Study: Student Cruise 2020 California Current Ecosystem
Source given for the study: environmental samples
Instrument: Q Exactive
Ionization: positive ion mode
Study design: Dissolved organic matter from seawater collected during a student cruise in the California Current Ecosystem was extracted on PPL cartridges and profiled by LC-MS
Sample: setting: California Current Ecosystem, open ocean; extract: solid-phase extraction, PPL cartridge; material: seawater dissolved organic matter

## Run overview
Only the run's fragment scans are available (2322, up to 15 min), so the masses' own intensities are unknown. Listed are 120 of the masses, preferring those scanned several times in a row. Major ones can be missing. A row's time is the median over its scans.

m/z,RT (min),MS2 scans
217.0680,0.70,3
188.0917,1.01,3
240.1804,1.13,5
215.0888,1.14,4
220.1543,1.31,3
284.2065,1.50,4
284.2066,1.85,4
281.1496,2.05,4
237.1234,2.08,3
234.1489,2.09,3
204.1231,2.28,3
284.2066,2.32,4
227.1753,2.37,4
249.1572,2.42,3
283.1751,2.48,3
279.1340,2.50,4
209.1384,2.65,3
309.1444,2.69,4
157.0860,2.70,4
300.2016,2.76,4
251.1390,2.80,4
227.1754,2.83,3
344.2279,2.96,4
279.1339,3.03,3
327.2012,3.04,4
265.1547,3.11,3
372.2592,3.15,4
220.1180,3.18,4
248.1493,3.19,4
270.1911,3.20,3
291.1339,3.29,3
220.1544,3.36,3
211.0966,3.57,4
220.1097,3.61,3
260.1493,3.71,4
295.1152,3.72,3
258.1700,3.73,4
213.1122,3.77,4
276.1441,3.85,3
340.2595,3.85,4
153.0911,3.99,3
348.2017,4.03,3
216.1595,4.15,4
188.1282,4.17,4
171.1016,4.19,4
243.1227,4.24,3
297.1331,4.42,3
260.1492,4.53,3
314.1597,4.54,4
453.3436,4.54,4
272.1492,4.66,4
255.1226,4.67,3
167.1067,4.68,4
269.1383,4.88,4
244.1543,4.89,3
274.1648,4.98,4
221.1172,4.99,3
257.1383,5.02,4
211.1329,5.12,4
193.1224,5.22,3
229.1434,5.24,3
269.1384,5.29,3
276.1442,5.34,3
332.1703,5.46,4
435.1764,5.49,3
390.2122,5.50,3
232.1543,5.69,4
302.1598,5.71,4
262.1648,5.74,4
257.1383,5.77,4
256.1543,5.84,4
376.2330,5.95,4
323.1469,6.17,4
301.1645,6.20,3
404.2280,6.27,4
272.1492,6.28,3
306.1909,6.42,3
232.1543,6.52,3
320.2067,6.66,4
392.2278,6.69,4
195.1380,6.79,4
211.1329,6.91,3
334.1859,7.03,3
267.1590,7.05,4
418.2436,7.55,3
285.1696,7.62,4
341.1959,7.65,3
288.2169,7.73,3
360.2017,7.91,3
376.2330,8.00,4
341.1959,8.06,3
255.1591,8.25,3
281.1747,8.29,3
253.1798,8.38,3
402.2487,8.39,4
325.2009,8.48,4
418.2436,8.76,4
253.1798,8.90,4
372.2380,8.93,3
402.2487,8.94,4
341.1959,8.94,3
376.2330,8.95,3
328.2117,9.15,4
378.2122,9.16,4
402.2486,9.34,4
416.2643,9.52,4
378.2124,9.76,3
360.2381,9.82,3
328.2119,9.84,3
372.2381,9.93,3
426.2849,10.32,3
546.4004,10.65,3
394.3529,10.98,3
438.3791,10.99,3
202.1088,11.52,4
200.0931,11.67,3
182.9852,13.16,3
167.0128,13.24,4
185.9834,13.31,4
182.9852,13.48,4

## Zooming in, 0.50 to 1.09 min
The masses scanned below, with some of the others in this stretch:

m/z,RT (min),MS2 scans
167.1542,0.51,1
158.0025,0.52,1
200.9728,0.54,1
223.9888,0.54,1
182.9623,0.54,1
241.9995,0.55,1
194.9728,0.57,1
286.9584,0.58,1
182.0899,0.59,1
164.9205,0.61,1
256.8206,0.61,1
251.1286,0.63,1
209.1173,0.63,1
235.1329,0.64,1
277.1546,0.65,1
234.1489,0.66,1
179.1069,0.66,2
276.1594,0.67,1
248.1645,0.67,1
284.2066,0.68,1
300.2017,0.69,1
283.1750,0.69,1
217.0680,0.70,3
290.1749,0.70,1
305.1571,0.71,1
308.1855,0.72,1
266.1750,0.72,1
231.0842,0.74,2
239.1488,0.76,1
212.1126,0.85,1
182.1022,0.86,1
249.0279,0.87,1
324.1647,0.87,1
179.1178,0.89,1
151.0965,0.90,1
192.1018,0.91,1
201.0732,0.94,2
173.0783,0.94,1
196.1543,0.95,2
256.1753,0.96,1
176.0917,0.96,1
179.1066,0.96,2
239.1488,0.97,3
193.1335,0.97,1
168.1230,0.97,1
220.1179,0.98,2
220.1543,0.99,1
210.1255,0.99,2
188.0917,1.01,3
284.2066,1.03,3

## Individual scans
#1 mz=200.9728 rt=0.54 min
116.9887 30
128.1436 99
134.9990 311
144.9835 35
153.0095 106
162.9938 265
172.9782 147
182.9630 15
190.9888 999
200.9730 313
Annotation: Probably not a sample metabolite as such: calcium adduct ion, CaC8H3NO3+.

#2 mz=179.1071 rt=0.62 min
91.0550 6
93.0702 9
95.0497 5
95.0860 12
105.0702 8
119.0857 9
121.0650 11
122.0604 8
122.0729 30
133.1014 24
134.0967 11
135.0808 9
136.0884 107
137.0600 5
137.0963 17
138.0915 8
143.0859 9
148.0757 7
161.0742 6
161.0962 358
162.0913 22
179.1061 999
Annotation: C11H15O2+; most likely C11H14O2 as [M+H]+. No structure assigned.
Peak assignments: 179.1061 = C11H15O2+ precursor; 161.0962 = C11H13O+; 136.0884 = C9H12O+•; 133.1014 = C10H13+

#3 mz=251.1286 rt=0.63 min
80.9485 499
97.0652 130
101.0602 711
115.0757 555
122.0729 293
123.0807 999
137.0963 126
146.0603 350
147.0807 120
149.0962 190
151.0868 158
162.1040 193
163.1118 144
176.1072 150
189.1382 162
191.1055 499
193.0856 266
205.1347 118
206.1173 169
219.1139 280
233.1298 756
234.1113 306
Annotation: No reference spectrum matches. Formula: undetermined. Low-mass fragments fit 149.0962 C10H13O+, 115.0757 C6H11O2+, 101.0602 C5H9O2+, 97.0652 C6H9O+.

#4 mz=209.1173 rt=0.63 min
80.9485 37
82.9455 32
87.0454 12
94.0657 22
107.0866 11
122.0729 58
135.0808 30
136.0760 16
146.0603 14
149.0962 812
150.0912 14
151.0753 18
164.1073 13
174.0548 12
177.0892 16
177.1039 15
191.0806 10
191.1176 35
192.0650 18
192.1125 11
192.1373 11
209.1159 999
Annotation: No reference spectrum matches. Tentative formulas, best first: C12H17O3+ 0.43. Neutral losses: C2H4O2 to 149.0962. Low-mass fragments fit 149.0962 C10H13O+.

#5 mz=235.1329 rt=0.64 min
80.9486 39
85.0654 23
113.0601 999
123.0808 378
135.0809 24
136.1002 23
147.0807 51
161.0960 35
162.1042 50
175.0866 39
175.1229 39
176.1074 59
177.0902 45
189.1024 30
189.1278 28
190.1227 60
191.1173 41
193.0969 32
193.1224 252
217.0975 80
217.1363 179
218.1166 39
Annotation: C14H19O3+; most likely C14H18O3 as [M+H]+. No structure assigned.
Peak assignments: 193.1224 = C12H17O2+; 147.0807 = C10H11O+; 113.0601 = C6H9O2+

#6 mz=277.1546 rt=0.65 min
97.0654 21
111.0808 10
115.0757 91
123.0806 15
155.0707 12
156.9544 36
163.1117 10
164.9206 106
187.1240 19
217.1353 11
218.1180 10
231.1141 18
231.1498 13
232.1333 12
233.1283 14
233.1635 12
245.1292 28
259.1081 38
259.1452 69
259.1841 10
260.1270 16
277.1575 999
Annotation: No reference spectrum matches. Formula: undetermined. Neutral losses: H2O to 259.1452, CH4O to 245.1292, CH2O2 to 231.1498, C2H6O to 231.1141. Low-mass fragments fit 155.0707 C8H11O3+, 115.0757 C6H11O2+, 111.0808 C7H11O+, 97.0654 C6H9O+.

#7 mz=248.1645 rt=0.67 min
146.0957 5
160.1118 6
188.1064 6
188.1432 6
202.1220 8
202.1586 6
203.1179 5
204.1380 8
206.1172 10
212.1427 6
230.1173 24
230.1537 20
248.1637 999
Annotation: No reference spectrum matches. Formula: undetermined. Neutral losses: H2O to 230.1537, C3H6 to 206.1172, C2H4O2 to 188.1432.

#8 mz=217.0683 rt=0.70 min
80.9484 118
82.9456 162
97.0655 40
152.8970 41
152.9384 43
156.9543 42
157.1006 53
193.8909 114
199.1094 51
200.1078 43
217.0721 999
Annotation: Likely inorganic or metal-containing ion. A better scan would help confirm this.

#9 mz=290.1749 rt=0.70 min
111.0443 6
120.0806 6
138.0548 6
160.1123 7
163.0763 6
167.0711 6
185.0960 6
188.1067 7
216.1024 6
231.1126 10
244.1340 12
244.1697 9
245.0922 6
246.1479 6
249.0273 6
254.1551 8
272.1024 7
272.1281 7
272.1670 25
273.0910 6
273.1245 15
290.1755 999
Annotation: Ion formula probably C17H24NO3+.

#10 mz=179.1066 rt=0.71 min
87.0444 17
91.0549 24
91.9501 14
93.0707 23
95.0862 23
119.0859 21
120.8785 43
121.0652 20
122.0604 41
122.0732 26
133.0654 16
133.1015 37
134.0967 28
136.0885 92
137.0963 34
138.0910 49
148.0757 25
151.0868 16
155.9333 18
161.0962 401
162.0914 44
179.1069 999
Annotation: C11H15O2+; most likely C11H14O2 as [M+H]+. No structure assigned.
Peak assignments: 179.1069 = C11H15O2+ precursor; 161.0962 = C11H13O+; 136.0885 = C9H12O+•; 133.1015 = C10H13+; 133.0654 = C9H9O+; 121.0652 = C8H9O+; 119.0859 = C9H11+; 95.0862 = C7H11+; 93.0707 = C7H9+; 91.0549 = C7H7+; 87.0444 = C4H7O2+

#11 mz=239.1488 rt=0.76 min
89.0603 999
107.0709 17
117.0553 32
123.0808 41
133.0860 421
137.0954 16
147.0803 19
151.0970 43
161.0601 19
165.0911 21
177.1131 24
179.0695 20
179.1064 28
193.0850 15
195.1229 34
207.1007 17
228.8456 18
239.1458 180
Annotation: Likely pentaethylene glycol, OCCOCCOCCOCCOCCO (C10H22O6, [M+H]+). Class: Organooxygen compounds.
Peak assignments: 151.0970 = C6H15O4+ (*OCCOCCOCCO); 133.0860 = C6H13O3+ (*CCOCCOCCO); 89.0603 = C4H9O2+ (*CCOCCO)
Candidates for C10H22O6 [M+H]+, with the chance of each: pentaethylene glycol, OCCOCCOCCOCCOCCO: 89%; other: 11%

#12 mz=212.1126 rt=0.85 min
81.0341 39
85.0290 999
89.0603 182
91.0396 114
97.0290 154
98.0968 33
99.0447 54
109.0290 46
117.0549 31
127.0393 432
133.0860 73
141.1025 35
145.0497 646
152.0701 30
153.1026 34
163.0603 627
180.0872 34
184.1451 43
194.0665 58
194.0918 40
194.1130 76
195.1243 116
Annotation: C7H18NO6+; most likely C7H14O6 as [M+NH4]+. No structure assigned. Class: Organooxygen compounds.
Peak assignments: 163.0603 = C6H11O5+; 145.0497 = C6H9O4+; 133.0860 = C6H13O3+; 127.0393 = C6H7O3+; 109.0290 = C6H5O2+; 99.0447 = C5H7O2+; 97.0290 = C5H5O2+; 91.0396 = C3H7O3+; 89.0603 = C4H9O2+; 85.0290 = C4H5O2+
Candidates for C7H14O6 [M+NH4]+, with the chance of each: Methyl beta-galactoside, COC1OC(CO)C(O)C(O)C1O: 50%; 1-(5-hydroxy-4-methoxy-1,3-dioxan-2-yl)ethane-1,2-diol, COC1OC(C(O)CO)OCC1O: 11%; other: 39%

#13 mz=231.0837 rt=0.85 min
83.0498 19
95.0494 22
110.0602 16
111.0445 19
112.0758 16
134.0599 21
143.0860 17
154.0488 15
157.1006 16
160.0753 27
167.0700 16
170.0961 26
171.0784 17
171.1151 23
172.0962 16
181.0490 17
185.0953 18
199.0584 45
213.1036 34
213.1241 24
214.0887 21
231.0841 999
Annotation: Ion formula probably C8H16NaO6+. A better scan would help confirm this.

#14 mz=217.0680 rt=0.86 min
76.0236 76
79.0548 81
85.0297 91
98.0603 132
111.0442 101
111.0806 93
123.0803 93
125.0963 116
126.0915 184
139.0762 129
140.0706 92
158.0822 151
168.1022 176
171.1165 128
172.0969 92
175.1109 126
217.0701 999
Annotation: Ion formula probably C7H14NaO6+. Another ion of the same compound would help confirm this.

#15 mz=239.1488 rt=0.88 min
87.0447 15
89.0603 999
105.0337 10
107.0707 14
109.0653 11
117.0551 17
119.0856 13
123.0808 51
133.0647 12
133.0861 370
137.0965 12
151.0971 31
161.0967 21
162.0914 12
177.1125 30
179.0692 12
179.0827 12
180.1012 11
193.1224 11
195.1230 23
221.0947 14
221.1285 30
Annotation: The ion is C10H23O6+. Class: Organooxygen compounds. Possibly formed in the source.
Peak assignments: 133.0861 = C6H13O3+; 89.0603 = C4H9O2+

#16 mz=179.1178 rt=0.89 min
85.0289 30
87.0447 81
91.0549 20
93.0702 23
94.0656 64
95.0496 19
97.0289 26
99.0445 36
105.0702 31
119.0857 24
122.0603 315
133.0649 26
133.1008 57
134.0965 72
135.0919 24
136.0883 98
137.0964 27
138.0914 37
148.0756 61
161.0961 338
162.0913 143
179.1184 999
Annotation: Ion formula probably C10H15N2O+. This spectrum alone may not be enough to confirm it.
Peak assignments: 179.1184 = C10H15N2O+ precursor; 162.0913 = C10H12NO+; 148.0756 = C9H10NO+; 138.0914 = C8H12NO+; 136.0883 = C9H12O+•; 135.0919 = C8H11N2+; 134.0965 = C9H12N+; 133.0649 = C9H9O+; 122.0603 = C7H8NO+; 119.0857 = C9H11+; 105.0702 = C8H9+; 95.0496 = C6H7O+; 94.0656 = C6H8N+; 93.0702 = C7H9+; 91.0549 = C7H7+

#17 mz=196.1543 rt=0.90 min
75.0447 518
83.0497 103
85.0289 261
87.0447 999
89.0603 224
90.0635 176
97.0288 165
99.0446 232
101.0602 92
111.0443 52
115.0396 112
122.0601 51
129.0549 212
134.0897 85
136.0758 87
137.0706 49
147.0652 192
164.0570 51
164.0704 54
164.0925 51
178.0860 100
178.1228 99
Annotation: C8H22NO4+; most likely C8H18O4 as [M+NH4]+. No structure assigned.
Peak assignments: 101.0602 = C5H9O2+; 99.0446 = C5H7O2+; 89.0603 = C4H9O2+; 87.0447 = C4H7O2+; 85.0289 = C4H5O2+; 83.0497 = C5H7O+; 75.0447 = C3H7O2+

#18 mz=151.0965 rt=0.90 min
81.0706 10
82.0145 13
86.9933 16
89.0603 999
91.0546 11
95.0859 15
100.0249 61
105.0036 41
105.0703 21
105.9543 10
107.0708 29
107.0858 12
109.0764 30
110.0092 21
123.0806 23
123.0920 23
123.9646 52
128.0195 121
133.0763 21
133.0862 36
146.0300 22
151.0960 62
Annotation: Likely Triethylene glycol, OCCOCCOCCO (C6H14O4, [M+H]+). Class: Organooxygen compounds.
Peak assignments: 151.0960 = C6H15O4+ precursor; 89.0603 = C4H9O2+ (*CCOCCO)
Candidates for C6H14O4 [M+H]+, with the chance of each: Triethylene glycol, OCCOCCOCCO: 80%; other: 20%

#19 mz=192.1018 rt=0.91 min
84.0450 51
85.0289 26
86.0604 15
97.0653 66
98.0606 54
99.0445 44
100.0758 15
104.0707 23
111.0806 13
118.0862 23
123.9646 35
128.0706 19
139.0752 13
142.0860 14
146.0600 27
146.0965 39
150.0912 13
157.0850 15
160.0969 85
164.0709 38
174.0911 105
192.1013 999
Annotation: The ion is C11H14NO2+.
Peak assignments: 192.1013 = C11H14NO2+ precursor; 174.0911 = C11H12NO+; 164.0709 = C9H10NO2+; 150.0912 = C9H12NO+; 146.0965 = C10H12N+; 146.0600 = C9H8NO+; 142.0860 = C7H12NO2+; 139.0752 = C8H11O2+; 128.0706 = C6H10NO2+; 111.0806 = C7H11O+; 104.0707 = C4H10NO2+; 100.0758 = C5H10NO+; 99.0445 = C5H7O2+; 98.0606 = C5H8NO+; 97.0653 = C6H9O+; 86.0604 = C4H8NO+; 85.0289 = C4H5O2+; 84.0450 = C4H6NO+

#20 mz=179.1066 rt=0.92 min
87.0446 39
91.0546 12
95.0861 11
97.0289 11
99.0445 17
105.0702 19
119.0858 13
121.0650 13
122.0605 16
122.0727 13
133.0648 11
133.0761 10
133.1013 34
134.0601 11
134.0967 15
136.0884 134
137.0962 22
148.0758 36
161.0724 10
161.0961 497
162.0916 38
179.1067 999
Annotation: C11H15O2+; most likely C11H14O2 as [M+H]+. No structure assigned.
Peak assignments: 179.1067 = C11H15O2+ precursor; 161.0961 = C11H13O+; 136.0884 = C9H12O+•; 133.1013 = C10H13+; 87.0446 = C4H7O2+

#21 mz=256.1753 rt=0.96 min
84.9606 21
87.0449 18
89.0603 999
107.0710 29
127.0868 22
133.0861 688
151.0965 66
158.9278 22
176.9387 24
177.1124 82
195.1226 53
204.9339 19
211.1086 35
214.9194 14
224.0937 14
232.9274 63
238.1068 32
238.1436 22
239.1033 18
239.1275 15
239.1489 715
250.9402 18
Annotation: C10H22O6, seen as [M+NH4]+; assigned to pentaethylene glycol, OCCOCCOCCOCCOCCO. Class: Organooxygen compounds.
Peak assignments: 239.1489 = C10H23O6+; 195.1226 = C8H19O5+ (*OCCOCCOCCOCCO); 177.1124 = C8H17O4+ (*CCOCCOCCOCCO); 151.0965 = C6H15O4+ (*OCCOCCOCCO); 133.0861 = C6H13O3+ (*CCOCCOCCO); 89.0603 = C4H9O2+ (*CCOCCO)
Candidates for C10H22O6 [M+NH4]+, with the chance of each: pentaethylene glycol, OCCOCCOCCOCCOCCO: 91%; other: 9%

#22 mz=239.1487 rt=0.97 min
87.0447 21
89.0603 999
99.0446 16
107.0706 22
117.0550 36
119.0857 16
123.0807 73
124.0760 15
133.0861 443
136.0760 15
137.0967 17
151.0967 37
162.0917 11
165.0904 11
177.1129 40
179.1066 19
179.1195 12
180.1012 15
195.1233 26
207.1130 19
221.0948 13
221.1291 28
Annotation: The ion is C10H23O6+. Class: Organooxygen compounds. Possibly formed in the source.
Peak assignments: 133.0861 = C6H13O3+; 89.0603 = C4H9O2+

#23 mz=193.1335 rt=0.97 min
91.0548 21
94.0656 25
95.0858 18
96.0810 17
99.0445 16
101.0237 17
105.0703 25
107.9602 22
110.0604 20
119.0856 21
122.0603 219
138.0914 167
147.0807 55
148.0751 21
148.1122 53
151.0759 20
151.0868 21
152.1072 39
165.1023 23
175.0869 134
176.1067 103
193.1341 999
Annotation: The ion is C11H17N2O+.
Peak assignments: 193.1341 = C11H17N2O+ precursor; 176.1067 = C11H14NO+; 165.1023 = C9H13N2O+; 152.1072 = C9H14NO+; 151.0868 = C8H11N2O+; 148.1122 = C10H14N+; 147.0807 = C10H11O+; 138.0914 = C8H12NO+; 122.0603 = C7H8NO+; 119.0856 = C9H11+; 110.0604 = C6H8NO+; 105.0703 = C8H9+; 96.0810 = C6H10N+; 95.0858 = C7H11+; 94.0656 = C6H8N+; 91.0548 = C7H7+

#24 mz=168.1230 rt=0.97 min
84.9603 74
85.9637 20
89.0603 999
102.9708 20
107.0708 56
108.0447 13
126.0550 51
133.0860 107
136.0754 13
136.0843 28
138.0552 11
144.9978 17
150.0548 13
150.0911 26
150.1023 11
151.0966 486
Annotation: Comes out with scan 18, and together they fit one molecule, C6H14O4, as [M+H]+ there and [M+NH4]+ here. Likely Triethylene glycol, OCCOCCOCCO (C6H14O4, [M+NH4]+). Class: Organooxygen compounds.
Peak assignments: 151.0966 = C6H15O4+; 133.0860 = C6H13O3+; 107.0708 = C4H11O3+ (*OCCOCCO); 89.0603 = C4H9O2+ (*CCOCCO)
Candidates for C6H14O4 [M+NH4]+, with the chance of each: Triethylene glycol, OCCOCCOCCO: 80%; other: 20%

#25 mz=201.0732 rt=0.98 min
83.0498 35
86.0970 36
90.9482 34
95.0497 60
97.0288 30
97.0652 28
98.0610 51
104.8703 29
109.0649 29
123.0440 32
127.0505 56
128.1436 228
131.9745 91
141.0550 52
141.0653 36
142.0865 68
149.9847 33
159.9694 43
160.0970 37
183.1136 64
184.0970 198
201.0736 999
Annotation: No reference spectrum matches. Formula: undetermined. Low-mass fragments fit 127.0505 C5H7N2O2+.

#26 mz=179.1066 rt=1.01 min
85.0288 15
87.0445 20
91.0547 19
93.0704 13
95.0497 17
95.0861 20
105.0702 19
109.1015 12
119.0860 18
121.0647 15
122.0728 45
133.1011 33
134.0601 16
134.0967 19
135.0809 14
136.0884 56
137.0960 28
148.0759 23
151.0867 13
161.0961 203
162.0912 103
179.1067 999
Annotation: C11H15O2+; most likely C11H14O2 as [M+H]+. No structure assigned.
Peak assignments: 179.1067 = C11H15O2+ precursor; 161.0961 = C11H13O+; 136.0884 = C9H12O+•; 135.0809 = C9H11O+; 133.1011 = C10H13+; 122.0728 = C8H10O+•; 121.0647 = C8H9O+; 119.0860 = C9H11+; 109.1015 = C8H13+; 105.0702 = C8H9+; 95.0861 = C7H11+; 95.0497 = C6H7O+; 93.0704 = C7H9+; 91.0547 = C7H7+; 87.0445 = C4H7O2+; 85.0288 = C4H5O2+

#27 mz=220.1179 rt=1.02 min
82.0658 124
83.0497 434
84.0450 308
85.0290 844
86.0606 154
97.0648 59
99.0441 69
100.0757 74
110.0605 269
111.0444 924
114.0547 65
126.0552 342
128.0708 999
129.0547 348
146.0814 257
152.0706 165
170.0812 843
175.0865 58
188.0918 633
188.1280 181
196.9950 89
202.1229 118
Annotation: C9H18NO5+; most likely C9H17NO5 as [M+H]+. No structure assigned. Class: Organooxygen compounds.
Peak assignments: 188.0918 = C8H14NO4+; 170.0812 = C8H12NO3+; 152.0706 = C8H10NO2+; 146.0814 = C6H12NO3+; 129.0547 = C6H9O3+; 128.0708 = C6H10NO2+; 126.0552 = C6H8NO2+; 114.0547 = C5H8NO2+; 111.0444 = C6H7O2+; 110.0605 = C6H8NO+; 100.0757 = C5H10NO+; 99.0441 = C5H7O2+; 97.0648 = C6H9O+; 86.0606 = C4H8NO+; 85.0290 = C4H5O2+; 84.0450 = C4H6NO+; 83.0497 = C5H7O+; 82.0658 = C5H8N+

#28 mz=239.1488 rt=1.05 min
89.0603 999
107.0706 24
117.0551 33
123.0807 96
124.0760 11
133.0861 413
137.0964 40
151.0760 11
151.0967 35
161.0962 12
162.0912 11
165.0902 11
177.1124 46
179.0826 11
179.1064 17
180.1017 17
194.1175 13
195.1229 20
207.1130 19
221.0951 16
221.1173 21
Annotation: The ion is C10H23O6+. Class: Organooxygen compounds. Possibly formed in the source.
Peak assignments: 177.1124 = C8H17O4+; 133.0861 = C6H13O3+; 89.0603 = C4H9O2+

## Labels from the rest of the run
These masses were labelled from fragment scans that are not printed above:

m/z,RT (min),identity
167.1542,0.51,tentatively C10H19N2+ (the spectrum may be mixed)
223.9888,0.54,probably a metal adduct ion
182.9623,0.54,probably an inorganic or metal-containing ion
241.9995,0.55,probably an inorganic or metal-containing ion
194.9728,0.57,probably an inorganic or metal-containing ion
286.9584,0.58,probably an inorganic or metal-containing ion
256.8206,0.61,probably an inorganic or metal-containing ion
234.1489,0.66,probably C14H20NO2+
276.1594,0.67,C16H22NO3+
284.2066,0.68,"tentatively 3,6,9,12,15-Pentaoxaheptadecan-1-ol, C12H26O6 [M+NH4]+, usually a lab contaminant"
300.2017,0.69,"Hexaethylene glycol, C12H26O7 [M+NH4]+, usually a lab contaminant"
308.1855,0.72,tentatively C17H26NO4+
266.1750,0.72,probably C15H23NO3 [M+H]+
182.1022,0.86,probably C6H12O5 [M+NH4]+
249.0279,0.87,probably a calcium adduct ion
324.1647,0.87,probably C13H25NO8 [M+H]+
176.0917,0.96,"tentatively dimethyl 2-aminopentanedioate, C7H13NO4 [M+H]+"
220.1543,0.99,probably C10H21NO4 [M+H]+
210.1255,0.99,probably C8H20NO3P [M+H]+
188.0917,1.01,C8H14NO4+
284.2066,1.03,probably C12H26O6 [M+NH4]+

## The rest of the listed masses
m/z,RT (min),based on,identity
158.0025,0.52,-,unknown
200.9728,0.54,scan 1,probably a calcium adduct ion
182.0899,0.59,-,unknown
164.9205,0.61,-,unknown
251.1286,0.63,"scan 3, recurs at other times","unknown (perhaps background, or a peak's tail)"
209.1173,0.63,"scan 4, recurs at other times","unknown (perhaps background, or a peak's tail)"
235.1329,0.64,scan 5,probably C14H18O3 [M+H]+
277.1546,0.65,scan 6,unknown
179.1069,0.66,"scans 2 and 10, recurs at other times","probably C11H14O2 [M+H]+ (perhaps background, or a peak's tail)"
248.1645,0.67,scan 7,unknown
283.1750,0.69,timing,"probably [M+H]+ of the molecule that gives 300.2017 (Hexaethylene glycol), usually a lab contaminant"
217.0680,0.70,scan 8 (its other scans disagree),probably an inorganic or metal-containing ion
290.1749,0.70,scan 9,tentatively C17H24NO3+
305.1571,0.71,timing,"probably [M+Na]+ of the molecule that gives 300.2017 (Hexaethylene glycol), usually a lab contaminant"
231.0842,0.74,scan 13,tentatively C8H16NaO6+
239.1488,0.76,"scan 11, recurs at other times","likely pentaethylene glycol, C10H22O6 [M+H]+, usually a lab contaminant (perhaps background, or a peak's tail)"
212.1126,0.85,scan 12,probably C7H14O6 [M+NH4]+
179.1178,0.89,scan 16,tentatively C10H15N2O+
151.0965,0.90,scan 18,"likely Triethylene glycol, C6H14O4 [M+H]+, usually a lab contaminant"
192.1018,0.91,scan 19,C11H14NO2+
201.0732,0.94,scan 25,unknown
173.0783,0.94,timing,"probably [M+Na]+ of the molecule that gives 151.0965 (likely Triethylene glycol), usually a lab contaminant"
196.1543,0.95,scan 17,probably C8H18O4 [M+NH4]+
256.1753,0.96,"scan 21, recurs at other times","pentaethylene glycol, C10H22O6 [M+NH4]+, usually a lab contaminant (perhaps background, or a peak's tail)"
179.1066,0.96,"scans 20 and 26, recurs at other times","probably C11H14O2 [M+H]+ (perhaps background, or a peak's tail)"
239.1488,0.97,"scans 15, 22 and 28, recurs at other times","C10H23O6+ (perhaps background, or a peak's tail)"
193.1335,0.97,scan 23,C11H17N2O+
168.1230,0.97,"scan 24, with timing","probably [M+NH4]+ of the molecule that gives 151.0965 (likely Triethylene glycol), usually a lab contaminant"
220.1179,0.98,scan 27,probably C9H17NO5 [M+H]+

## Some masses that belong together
- At 0.69 min, 3 masses probably come from one molecule, Hexaethylene glycol (C12H26O7), usually a lab contaminant: 300.2017 [M+NH4]+, 283.1750 [M+H]+ and 305.1571 [M+Na]+.
- At 0.90 min, 3 masses probably come from one molecule, likely Triethylene glycol (C6H14O4), usually a lab contaminant: 151.0965 [M+H]+, 173.0783 [M+Na]+ and 168.1230 [M+NH4]+.